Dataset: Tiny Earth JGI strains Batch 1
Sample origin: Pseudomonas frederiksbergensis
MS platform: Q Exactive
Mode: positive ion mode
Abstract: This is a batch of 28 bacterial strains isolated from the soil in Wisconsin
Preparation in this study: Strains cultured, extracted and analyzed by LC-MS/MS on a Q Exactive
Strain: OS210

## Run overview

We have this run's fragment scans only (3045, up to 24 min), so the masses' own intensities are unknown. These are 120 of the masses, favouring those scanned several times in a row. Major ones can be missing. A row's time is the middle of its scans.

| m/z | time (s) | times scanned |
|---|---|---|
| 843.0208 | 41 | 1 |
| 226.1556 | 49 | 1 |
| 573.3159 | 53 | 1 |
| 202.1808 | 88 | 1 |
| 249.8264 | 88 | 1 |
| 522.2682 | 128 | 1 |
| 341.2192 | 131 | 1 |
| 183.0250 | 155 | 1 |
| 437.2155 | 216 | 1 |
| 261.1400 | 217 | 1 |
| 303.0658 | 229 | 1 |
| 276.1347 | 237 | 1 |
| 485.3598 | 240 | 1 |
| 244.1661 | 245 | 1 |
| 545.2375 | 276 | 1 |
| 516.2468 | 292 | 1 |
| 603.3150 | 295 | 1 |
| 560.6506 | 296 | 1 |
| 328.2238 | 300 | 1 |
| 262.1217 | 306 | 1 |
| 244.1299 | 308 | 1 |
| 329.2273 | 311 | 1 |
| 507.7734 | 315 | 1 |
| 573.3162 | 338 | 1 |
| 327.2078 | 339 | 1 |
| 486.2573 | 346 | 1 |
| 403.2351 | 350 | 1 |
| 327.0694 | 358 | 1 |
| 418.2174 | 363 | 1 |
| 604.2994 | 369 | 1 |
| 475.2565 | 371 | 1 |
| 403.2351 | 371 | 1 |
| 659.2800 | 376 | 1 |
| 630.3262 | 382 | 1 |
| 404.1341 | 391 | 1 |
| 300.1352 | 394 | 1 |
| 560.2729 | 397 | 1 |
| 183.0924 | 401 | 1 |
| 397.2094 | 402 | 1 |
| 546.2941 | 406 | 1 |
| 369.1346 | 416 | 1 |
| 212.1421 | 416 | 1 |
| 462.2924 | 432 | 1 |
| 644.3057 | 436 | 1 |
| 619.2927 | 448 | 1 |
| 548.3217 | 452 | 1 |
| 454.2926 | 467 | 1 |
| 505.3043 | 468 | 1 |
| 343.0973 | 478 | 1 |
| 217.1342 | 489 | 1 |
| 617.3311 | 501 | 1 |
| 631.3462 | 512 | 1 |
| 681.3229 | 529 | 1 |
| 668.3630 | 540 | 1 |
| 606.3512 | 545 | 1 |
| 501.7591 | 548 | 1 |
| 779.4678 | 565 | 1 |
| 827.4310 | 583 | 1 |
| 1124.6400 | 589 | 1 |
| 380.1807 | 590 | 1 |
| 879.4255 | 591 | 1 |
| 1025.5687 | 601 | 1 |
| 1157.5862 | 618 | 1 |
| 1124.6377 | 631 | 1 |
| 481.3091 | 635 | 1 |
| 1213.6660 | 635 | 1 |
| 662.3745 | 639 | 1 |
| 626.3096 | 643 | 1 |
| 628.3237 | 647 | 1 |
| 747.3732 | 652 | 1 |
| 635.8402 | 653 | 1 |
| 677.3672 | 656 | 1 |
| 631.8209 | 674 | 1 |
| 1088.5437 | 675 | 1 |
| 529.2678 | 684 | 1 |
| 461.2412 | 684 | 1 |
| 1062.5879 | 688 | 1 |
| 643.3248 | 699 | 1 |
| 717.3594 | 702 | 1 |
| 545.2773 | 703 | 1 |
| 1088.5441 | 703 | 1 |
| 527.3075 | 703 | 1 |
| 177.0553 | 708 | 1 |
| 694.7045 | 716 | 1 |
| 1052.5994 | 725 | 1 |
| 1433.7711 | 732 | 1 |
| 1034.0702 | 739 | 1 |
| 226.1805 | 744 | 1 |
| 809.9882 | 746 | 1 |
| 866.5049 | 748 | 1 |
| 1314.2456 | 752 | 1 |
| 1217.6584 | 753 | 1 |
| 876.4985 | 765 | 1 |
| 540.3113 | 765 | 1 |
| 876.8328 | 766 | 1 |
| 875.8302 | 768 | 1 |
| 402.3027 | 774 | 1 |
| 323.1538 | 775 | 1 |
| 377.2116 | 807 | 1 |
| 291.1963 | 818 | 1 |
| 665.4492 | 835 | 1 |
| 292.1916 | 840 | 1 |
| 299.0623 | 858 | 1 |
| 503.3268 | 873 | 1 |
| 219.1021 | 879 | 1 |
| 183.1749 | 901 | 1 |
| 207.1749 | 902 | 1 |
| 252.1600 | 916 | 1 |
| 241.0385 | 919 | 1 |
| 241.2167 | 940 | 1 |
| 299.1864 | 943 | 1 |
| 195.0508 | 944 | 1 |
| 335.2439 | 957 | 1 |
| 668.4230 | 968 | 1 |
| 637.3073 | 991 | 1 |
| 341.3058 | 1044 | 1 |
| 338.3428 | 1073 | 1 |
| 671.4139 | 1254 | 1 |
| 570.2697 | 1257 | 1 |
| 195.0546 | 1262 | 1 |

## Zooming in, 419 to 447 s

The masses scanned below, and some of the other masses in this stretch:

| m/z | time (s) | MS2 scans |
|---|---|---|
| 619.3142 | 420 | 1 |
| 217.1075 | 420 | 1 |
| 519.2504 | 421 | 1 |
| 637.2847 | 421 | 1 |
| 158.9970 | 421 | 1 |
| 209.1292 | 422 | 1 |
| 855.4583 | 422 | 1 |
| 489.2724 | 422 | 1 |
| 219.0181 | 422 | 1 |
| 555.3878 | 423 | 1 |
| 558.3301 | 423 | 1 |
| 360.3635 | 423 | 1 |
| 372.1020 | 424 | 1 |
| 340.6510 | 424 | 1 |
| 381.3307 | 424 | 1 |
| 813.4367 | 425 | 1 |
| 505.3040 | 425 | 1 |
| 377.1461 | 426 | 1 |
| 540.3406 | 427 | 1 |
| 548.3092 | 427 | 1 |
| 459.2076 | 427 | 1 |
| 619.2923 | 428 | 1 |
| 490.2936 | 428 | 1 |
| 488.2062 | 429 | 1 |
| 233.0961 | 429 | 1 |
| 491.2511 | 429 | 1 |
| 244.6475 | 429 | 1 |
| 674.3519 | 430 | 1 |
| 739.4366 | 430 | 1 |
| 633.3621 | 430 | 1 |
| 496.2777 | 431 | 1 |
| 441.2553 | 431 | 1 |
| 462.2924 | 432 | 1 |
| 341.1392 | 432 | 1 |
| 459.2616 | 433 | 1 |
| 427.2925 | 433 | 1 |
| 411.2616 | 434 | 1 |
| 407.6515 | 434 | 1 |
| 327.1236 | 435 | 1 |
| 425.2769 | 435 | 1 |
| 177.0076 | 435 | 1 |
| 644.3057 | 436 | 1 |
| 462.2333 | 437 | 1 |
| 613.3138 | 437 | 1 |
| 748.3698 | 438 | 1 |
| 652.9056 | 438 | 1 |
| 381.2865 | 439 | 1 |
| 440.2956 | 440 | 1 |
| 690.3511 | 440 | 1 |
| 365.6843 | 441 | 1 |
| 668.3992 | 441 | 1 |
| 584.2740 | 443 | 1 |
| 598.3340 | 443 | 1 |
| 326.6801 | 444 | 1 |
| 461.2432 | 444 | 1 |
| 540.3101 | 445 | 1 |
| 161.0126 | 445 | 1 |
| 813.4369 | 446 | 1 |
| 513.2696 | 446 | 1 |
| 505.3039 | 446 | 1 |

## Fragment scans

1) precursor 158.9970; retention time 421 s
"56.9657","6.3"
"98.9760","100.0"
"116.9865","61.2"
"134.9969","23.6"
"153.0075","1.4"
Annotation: Reads as inorganic or metal-containing ion. (p = 0.80)

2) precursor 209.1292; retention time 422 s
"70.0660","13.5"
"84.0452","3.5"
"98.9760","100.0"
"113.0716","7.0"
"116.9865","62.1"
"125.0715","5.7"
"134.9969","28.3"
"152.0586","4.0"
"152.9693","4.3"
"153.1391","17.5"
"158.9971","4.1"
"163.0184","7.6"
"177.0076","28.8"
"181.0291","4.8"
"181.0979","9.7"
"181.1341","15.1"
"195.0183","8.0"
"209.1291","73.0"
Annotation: Mass differences fit CO to 181.1341. Ion formula probably C11H17N2O2+. The call may need more than this one scan. Some main peaks are unassigned, so the spectrum may be mixed.

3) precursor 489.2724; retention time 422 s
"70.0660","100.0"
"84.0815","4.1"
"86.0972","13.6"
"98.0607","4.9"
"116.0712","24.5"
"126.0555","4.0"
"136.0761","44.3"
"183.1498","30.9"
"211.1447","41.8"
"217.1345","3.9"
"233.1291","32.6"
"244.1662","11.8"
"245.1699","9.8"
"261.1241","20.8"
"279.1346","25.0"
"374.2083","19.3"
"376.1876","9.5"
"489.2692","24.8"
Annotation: [M+H]+ of C25H36N4O6; a weak lead is CC(C)CC(N)C(=O)N1CCCC1C(=O)NC(Cc1ccc(O)cc1)C(=O)N1CCCC1C(=O)O or something close to it. (p = 0.67)

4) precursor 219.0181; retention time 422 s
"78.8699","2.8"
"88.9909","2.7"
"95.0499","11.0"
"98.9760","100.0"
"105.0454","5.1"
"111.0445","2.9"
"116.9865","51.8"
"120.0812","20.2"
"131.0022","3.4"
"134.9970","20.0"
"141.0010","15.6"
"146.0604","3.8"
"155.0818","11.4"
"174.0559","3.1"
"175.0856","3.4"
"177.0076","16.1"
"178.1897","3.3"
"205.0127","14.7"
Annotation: Mass differences fit C2H2O to 177.0076. Small ions: 105.0454 C6H5N2+.

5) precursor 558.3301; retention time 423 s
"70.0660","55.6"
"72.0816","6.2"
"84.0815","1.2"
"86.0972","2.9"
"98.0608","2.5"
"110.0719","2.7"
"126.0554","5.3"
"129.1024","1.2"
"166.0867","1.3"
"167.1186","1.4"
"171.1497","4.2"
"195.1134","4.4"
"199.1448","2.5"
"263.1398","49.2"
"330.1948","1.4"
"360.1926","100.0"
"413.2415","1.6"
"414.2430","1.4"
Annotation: [M+H]+ of C29H43N5O6; a weak lead is CC(C)C(N)C(=O)NC(C(=O)N1CCCC1C(=O)N1CCCC1C(=O)NC(Cc1ccccc1)C(=O)O)C(C)C or something close to it. (p = 0.66)

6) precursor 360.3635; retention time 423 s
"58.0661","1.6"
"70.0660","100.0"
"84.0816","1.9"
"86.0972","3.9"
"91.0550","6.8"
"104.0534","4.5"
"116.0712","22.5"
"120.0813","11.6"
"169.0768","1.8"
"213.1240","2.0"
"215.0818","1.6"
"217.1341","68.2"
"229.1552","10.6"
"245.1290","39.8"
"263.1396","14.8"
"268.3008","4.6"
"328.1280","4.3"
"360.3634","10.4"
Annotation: Fragment formulas: 120.0813 C8H10N+, 91.0550 C7H7+, 70.0660 C4H8N+. Ion formula probably C25H46N+. Some main peaks are unassigned, so the spectrum may be mixed.

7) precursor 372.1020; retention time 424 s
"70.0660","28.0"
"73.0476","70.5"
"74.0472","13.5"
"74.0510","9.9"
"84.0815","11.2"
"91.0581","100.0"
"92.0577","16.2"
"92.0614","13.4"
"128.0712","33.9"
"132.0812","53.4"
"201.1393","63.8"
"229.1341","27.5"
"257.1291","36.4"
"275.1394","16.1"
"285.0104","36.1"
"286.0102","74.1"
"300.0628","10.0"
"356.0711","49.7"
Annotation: Small ions: 132.0812 C9H10N+, 128.0712 C6H10NO2+, 84.0815 C5H10N+.

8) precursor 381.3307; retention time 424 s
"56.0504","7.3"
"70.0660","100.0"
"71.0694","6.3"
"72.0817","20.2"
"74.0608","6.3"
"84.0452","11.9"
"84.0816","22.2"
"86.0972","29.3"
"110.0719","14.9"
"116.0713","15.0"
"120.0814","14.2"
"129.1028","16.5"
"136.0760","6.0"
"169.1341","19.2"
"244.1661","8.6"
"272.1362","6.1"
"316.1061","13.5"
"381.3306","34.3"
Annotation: Small ions: 169.1341 C9H17N2O+, 129.1028 C6H13N2O+, 116.0713 C5H10NO2+, 110.0719 C5H8N3+, 86.0972 C5H12N+. Possible markers: 86.0972 (leucine or isoleucine immonium).

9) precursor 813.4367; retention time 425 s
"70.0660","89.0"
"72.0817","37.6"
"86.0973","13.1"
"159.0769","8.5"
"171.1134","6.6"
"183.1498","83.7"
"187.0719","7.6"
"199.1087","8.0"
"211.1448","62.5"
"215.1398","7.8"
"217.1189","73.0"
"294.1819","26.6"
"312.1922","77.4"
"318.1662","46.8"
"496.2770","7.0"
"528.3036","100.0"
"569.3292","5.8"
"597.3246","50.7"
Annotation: C36H61N8O13+; most likely C36H60N8O13 as [M+H]+. No structure assigned. A better scan would help confirm this. (p = 0.84)

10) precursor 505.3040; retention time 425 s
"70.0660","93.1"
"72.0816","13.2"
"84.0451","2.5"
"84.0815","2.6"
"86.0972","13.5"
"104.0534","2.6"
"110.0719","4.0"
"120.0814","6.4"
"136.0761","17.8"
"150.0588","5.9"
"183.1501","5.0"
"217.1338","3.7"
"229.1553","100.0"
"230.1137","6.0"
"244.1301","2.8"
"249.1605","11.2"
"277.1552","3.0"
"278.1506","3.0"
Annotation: [M+H]+ of C26H40N4O6; a weak lead is CCC(C)C(NC(=O)C1CCCN1C(=O)C(NC(=O)C(N)Cc1ccc(O)cc1)C(C)CC)C(=O)O or something close to it. (p = 0.52)

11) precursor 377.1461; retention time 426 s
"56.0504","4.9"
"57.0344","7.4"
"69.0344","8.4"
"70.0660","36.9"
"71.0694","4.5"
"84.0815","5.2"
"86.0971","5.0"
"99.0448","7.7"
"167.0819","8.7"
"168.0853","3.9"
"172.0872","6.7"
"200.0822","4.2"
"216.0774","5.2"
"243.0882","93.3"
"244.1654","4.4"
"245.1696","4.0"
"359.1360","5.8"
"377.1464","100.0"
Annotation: Fragments: 167.0819 C8H11N2O2+, 99.0448 C5H7O2+, 70.0660 C4H8N+, 69.0344 C4H5O+. [M+H]+ of C17H20N4O6; best candidate, uncertain: Riboflavin, Cc1cc2nc3c(=O)[nH]c(=O)nc-3n(CC(O)C(O)C(O)CO)c2cc1C. (p = 0.67). Likely class: Pteridines and derivatives.
Possible structures for C17H20N4O6 [M+H]+ (probability):
Riboflavin, Cc1cc2nc3c(=O)[nH]c(=O)nc-3n(CC(O)C(O)C(O)CO)c2cc1C (67%)
not listed (33%)

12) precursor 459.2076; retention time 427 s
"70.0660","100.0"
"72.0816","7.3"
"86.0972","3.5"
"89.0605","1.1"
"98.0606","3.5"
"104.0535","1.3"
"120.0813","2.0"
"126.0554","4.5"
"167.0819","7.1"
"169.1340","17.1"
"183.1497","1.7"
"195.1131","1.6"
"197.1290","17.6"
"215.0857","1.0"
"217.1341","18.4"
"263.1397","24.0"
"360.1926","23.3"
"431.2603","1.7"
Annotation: Ion formula probably C23H31N4O4S+. (p = 0.51)

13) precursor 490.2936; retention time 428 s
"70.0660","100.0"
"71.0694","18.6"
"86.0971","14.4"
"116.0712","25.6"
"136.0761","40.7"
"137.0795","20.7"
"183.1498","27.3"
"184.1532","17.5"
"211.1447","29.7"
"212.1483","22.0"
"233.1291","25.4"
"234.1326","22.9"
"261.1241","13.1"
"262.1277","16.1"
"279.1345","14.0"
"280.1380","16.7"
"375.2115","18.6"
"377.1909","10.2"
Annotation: Small ions: 136.0761 C8H10NO+, 116.0712 C5H10NO2+, 86.0971 C5H12N+. Possible markers: 136.0761 (tyrosine immonium).

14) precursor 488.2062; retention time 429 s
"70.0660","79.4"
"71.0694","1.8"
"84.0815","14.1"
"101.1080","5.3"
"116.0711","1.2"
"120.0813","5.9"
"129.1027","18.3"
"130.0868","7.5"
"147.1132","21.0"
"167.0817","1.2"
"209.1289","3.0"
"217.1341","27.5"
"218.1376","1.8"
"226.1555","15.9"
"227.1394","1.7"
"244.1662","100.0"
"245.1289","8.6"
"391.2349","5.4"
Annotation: Small ions: 147.1132 C6H15N2O2+, 130.0868 C6H12NO2+, 129.1027 C6H13N2O+, 120.0813 C8H10N+, 84.0815 C5H10N+.

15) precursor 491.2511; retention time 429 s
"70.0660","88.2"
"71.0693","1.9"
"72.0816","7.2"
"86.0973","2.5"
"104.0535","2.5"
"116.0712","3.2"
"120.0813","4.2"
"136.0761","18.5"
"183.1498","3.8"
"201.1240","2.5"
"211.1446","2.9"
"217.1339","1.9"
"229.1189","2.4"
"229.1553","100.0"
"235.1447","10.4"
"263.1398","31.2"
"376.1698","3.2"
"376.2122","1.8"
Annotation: C24H35N4O7+; most likely C24H34N4O7 as [M+H]+. No structure assigned. (p = 0.76)

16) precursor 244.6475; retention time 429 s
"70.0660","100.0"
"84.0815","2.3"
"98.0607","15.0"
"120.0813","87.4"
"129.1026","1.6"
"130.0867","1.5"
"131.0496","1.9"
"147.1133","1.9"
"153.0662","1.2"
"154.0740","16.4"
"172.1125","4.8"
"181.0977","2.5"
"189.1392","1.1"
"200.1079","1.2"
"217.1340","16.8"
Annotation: Unknown.

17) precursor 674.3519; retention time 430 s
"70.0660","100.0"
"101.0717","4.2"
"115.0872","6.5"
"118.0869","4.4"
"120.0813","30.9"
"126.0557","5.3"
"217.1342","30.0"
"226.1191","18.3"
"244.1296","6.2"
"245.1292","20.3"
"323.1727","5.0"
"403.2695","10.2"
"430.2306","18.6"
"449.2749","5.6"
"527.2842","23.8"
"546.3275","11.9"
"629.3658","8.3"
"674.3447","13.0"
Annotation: [M+H]+ of C32H47N7O9; a weak lead is CC(C)C(NC(=O)C(CO)NC(=O)C(CCC(N)=O)NC(=O)C1CCCN1C(=O)C1CCCN1C(=O)C(N)Cc1ccccc1)C(=O)O or something close to it. (p = 0.67)

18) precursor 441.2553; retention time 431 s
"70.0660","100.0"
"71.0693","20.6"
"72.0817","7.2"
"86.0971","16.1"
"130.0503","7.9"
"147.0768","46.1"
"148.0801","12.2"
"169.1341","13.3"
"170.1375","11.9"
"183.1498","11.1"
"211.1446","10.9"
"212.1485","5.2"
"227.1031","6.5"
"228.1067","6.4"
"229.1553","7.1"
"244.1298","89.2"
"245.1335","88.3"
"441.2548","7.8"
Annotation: C20H34N5O6+; most likely C20H33N5O6 as [M+H]+. No structure assigned. What was isolated is the M+1 isotope of that ion. (p = 0.81)

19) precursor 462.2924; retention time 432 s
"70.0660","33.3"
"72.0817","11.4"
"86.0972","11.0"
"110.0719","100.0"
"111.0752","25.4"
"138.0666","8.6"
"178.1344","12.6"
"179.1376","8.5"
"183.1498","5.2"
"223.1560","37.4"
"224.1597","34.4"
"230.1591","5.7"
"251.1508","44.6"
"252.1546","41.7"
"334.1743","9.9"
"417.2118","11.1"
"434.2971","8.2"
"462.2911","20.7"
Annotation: Small ions: 138.0666 C6H8N3O+, 110.0719 C5H8N3+, 86.0972 C5H12N+. Possible markers: 110.0719 (histidine immonium).

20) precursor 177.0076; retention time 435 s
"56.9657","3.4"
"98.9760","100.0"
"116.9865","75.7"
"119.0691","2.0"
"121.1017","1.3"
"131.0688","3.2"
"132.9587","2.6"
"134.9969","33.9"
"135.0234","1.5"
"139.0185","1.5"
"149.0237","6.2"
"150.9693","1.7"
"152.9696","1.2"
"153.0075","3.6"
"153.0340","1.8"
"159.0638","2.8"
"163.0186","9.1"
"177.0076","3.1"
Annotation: Likely calcium adduct ion: CaC4H9O5+. (p = 0.91)

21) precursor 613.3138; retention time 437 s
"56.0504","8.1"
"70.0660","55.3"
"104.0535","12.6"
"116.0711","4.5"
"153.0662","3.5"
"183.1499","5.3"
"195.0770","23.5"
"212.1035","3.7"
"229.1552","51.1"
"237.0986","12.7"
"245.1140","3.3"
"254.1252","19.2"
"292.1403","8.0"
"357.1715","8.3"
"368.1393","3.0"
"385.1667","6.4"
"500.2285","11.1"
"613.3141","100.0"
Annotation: Fragments: 229.1552 C11H21N2O3+, 70.0660 C4H8N+. Ion formula probably C26H45N8O7S+. (p = 0.51)

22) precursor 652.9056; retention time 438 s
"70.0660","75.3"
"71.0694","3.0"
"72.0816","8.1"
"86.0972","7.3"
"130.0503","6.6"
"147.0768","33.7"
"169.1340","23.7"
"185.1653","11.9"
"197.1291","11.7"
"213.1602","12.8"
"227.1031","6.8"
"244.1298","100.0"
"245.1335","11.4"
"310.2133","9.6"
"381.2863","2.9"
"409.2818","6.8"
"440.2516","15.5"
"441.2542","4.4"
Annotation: Small ions: 169.1340 C9H17N2O+, 147.0768 C5H11N2O3+, 130.0503 C5H8NO3+, 86.0972 C5H12N+.

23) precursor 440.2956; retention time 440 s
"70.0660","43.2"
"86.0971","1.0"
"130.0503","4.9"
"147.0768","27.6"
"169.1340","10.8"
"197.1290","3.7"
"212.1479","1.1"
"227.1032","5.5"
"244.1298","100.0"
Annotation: C22H39N4O5+; most likely C22H38N4O5 as [M+H]+. No structure assigned. What was isolated is the M+1 isotope of that ion. (p = 0.93)

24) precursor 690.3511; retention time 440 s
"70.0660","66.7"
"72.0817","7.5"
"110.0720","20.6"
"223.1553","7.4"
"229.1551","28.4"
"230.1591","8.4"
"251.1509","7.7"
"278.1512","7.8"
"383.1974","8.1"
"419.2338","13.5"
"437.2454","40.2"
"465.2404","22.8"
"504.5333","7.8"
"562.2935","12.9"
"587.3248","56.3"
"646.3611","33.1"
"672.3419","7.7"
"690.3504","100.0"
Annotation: Mass differences fit H2O to 672.3419, CO2 to 646.3611. Small ions: 110.0720 C5H8N3+. Possible markers: 110.0720 (histidine immonium).

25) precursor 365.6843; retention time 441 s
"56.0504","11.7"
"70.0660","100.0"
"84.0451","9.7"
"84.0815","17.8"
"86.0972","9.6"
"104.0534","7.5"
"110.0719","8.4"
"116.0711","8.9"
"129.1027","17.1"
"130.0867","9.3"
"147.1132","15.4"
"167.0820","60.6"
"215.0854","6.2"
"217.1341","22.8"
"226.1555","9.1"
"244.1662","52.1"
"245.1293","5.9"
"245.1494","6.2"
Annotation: Small ions: 147.1132 C6H15N2O2+, 129.1027 C6H13N2O+, 86.0972 C5H12N+, 84.0815 C5H10N+, 84.0451 C4H6NO+. Possible markers: 84.0815 (lysine or pipecolate immonium).

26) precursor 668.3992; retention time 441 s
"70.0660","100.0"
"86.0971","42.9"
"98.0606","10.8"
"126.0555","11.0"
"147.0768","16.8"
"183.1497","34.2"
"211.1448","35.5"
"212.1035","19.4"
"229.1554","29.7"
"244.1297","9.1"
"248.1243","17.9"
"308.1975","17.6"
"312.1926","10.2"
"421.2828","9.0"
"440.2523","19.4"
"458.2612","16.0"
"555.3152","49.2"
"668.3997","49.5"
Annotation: Peaks explained: 555.3152 C25H43N6O8+, 86.0971 C5H12N+, 70.0660 C4H8N+. [M+H]+ of C31H53N7O9; a weak lead is CCC(C)C(N)C(=O)N1CCCC1C(=O)N1CCCC1C(=O)NC(CC(C)C)C(=O)NC(C(=O)NC(CCC(N)=O)C(=O)O)C(C)O or something close to it. (p = 0.52). Likely class: Polypeptides.
Possible structures for C31H53N7O9 [M+H]+ (probability):
CCC(C)C(N)C(=O)N1CCCC1C(=O)N1CCCC1C(=O)NC(CC(C)C)C(=O)NC(C(=O)NC(CCC(N)=O)C(=O)O)C(C)O (19%)
not listed (81%)

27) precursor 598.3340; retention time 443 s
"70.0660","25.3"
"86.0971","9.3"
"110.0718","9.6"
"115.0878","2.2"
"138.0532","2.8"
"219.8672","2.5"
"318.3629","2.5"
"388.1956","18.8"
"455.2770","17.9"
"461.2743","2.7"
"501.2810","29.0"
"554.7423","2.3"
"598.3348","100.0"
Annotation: C28H45N7NaO6+; most likely C28H45N7O6 as [M+Na]+. No structure assigned. (p = 0.86).
Possible structures for C28H45N7O6 [M+Na]+ (probability):
CC(C)CC(NC(=O)C1CCCN1C(=O)C(CC(C)C)NC(=O)C(N)Cc1cnc[nH]1)C(=O)N1CCCC1C(=O)O (8%)
CCC(C)C(NC(=O)C1CCCN1C(=O)C(NC(=O)C(N)Cc1cnc[nH]1)C(C)CC)C(=O)N1CCCC1C(=O)O (in silico) (4%)
not listed (88%)

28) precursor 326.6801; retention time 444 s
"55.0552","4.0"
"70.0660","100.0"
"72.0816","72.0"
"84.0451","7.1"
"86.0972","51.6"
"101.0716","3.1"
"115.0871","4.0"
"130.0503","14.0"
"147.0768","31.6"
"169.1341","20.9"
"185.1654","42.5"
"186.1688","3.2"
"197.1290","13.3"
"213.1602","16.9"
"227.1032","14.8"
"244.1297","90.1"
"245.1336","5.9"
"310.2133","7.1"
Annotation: Small ions: 86.0972 C5H12N+, 84.0451 C4H6NO+. Possible markers: 86.0972 (leucine or isoleucine immonium).

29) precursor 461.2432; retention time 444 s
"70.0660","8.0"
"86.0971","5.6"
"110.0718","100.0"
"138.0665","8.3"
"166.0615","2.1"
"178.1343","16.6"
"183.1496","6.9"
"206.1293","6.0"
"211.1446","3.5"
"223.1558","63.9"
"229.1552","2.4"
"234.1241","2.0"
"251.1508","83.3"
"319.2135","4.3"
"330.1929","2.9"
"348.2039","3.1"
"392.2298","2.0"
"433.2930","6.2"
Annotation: Small ions: 138.0665 C6H8N3O+, 110.0718 C5H8N3+, 86.0971 C5H12N+. Possible markers: 110.0718 (histidine immonium).

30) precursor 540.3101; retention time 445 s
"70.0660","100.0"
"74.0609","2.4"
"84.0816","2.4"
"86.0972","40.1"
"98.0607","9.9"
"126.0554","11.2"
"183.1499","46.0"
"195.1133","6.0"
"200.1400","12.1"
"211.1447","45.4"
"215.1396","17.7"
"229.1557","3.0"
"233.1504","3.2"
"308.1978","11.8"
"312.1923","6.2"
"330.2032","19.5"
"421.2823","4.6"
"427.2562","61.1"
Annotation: Small ions: 126.0554 C6H8NO2+, 98.0607 C5H8NO+, 86.0972 C5H12N+. Possible markers: 86.0972 (leucine or isoleucine immonium).

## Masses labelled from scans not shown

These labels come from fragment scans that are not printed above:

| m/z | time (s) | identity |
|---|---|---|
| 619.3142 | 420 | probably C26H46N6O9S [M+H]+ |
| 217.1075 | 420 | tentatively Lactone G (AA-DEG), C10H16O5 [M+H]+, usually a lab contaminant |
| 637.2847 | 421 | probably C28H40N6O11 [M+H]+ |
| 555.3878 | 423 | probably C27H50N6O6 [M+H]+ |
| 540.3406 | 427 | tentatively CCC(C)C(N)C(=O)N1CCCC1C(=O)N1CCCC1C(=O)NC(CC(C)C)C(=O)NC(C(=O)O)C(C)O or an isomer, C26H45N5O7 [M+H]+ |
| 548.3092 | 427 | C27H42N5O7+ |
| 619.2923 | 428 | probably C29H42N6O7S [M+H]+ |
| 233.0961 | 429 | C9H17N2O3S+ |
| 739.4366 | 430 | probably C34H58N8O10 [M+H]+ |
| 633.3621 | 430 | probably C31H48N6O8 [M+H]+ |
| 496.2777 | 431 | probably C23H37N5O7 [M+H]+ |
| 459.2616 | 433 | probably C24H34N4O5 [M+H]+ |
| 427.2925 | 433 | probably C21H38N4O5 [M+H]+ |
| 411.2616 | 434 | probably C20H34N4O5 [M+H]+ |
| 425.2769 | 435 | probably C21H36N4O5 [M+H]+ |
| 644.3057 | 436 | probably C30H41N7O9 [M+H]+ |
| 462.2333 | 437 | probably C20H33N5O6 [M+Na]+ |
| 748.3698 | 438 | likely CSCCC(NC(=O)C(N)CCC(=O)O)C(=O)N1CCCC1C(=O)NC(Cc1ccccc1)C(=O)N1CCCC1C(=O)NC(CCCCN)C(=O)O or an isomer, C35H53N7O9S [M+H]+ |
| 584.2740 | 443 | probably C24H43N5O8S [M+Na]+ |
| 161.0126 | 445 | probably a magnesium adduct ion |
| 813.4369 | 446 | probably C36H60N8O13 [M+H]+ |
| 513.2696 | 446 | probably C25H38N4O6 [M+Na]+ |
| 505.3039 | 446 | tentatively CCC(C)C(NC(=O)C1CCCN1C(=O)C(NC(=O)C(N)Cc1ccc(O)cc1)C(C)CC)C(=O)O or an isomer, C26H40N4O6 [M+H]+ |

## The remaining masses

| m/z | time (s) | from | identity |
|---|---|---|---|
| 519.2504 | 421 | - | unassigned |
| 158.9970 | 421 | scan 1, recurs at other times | probably an inorganic or metal-containing ion (perhaps background, or a peak's tail) |
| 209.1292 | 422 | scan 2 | tentatively C11H17N2O2+ (the spectrum may be mixed) |
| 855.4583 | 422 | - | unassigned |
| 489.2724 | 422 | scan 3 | tentatively CC(C)CC(N)C(=O)N1CCCC1C(=O)NC(Cc1ccc(O)cc1)C(=O)N1CCCC1C(=O)O or an isomer, C25H36N4O6 [M+H]+ |
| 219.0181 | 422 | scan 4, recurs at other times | unassigned (perhaps background, or a peak's tail) |
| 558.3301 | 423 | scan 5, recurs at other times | tentatively CC(C)C(N)C(=O)NC(C(=O)N1CCCC1C(=O)N1CCCC1C(=O)NC(Cc1ccccc1)C(=O)O)C(C)C or an isomer, C29H43N5O6 [M+H]+ (perhaps background, or a peak's tail) |
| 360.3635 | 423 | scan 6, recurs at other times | tentatively C25H46N+ (the spectrum may be mixed) (perhaps background, or a peak's tail) |
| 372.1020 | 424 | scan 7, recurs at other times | unassigned (perhaps background, or a peak's tail) |
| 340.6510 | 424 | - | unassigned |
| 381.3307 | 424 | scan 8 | unassigned |
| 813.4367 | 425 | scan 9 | probably C36H60N8O13 [M+H]+ |
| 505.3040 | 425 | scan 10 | tentatively CCC(C)C(NC(=O)C1CCCN1C(=O)C(NC(=O)C(N)Cc1ccc(O)cc1)C(C)CC)C(=O)O or an isomer, C26H40N4O6 [M+H]+ |
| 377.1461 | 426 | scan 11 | tentatively Riboflavin, C17H20N4O6 [M+H]+ |
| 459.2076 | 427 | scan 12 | tentatively C23H31N4O4S+ |
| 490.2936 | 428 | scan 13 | unassigned |
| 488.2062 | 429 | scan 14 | unassigned |
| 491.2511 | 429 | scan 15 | probably C24H34N4O7 [M+H]+ |
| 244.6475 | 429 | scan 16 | unassigned |
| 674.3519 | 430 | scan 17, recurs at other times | tentatively CC(C)C(NC(=O)C(CO)NC(=O)C(CCC(N)=O)NC(=O)C1CCCN1C(=O)C1CCCN1C(=O)C(N)Cc1ccccc1)C(=O)O or an isomer, C32H47N7O9 [M+H]+ (perhaps background, or a peak's tail) |
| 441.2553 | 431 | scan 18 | perhaps an isotope peak of C20H34N5O6+ |
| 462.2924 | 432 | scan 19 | unassigned |
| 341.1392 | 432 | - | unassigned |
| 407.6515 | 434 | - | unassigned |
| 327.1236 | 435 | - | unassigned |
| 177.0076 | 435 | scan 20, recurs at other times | probably a calcium adduct ion (perhaps background, or a peak's tail) |
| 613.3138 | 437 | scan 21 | tentatively C26H45N8O7S+ |
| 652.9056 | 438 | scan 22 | unassigned |
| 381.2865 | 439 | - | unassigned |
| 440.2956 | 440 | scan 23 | perhaps an isotope peak of C22H39N4O5+ |
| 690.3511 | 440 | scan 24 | unassigned |
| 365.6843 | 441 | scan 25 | unassigned |
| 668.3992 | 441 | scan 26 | tentatively CCC(C)C(N)C(=O)N1CCCC1C(=O)N1CCCC1C(=O)NC(CC(C)C)C(=O)NC(C(=O)NC(CCC(N)=O)C(=O)O)C(C)O or an isomer, C31H53N7O9 [M+H]+ |
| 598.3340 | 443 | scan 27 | probably C28H45N7O6 [M+Na]+ |
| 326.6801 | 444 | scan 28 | unassigned |
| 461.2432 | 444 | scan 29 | unassigned |
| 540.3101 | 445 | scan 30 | unassigned |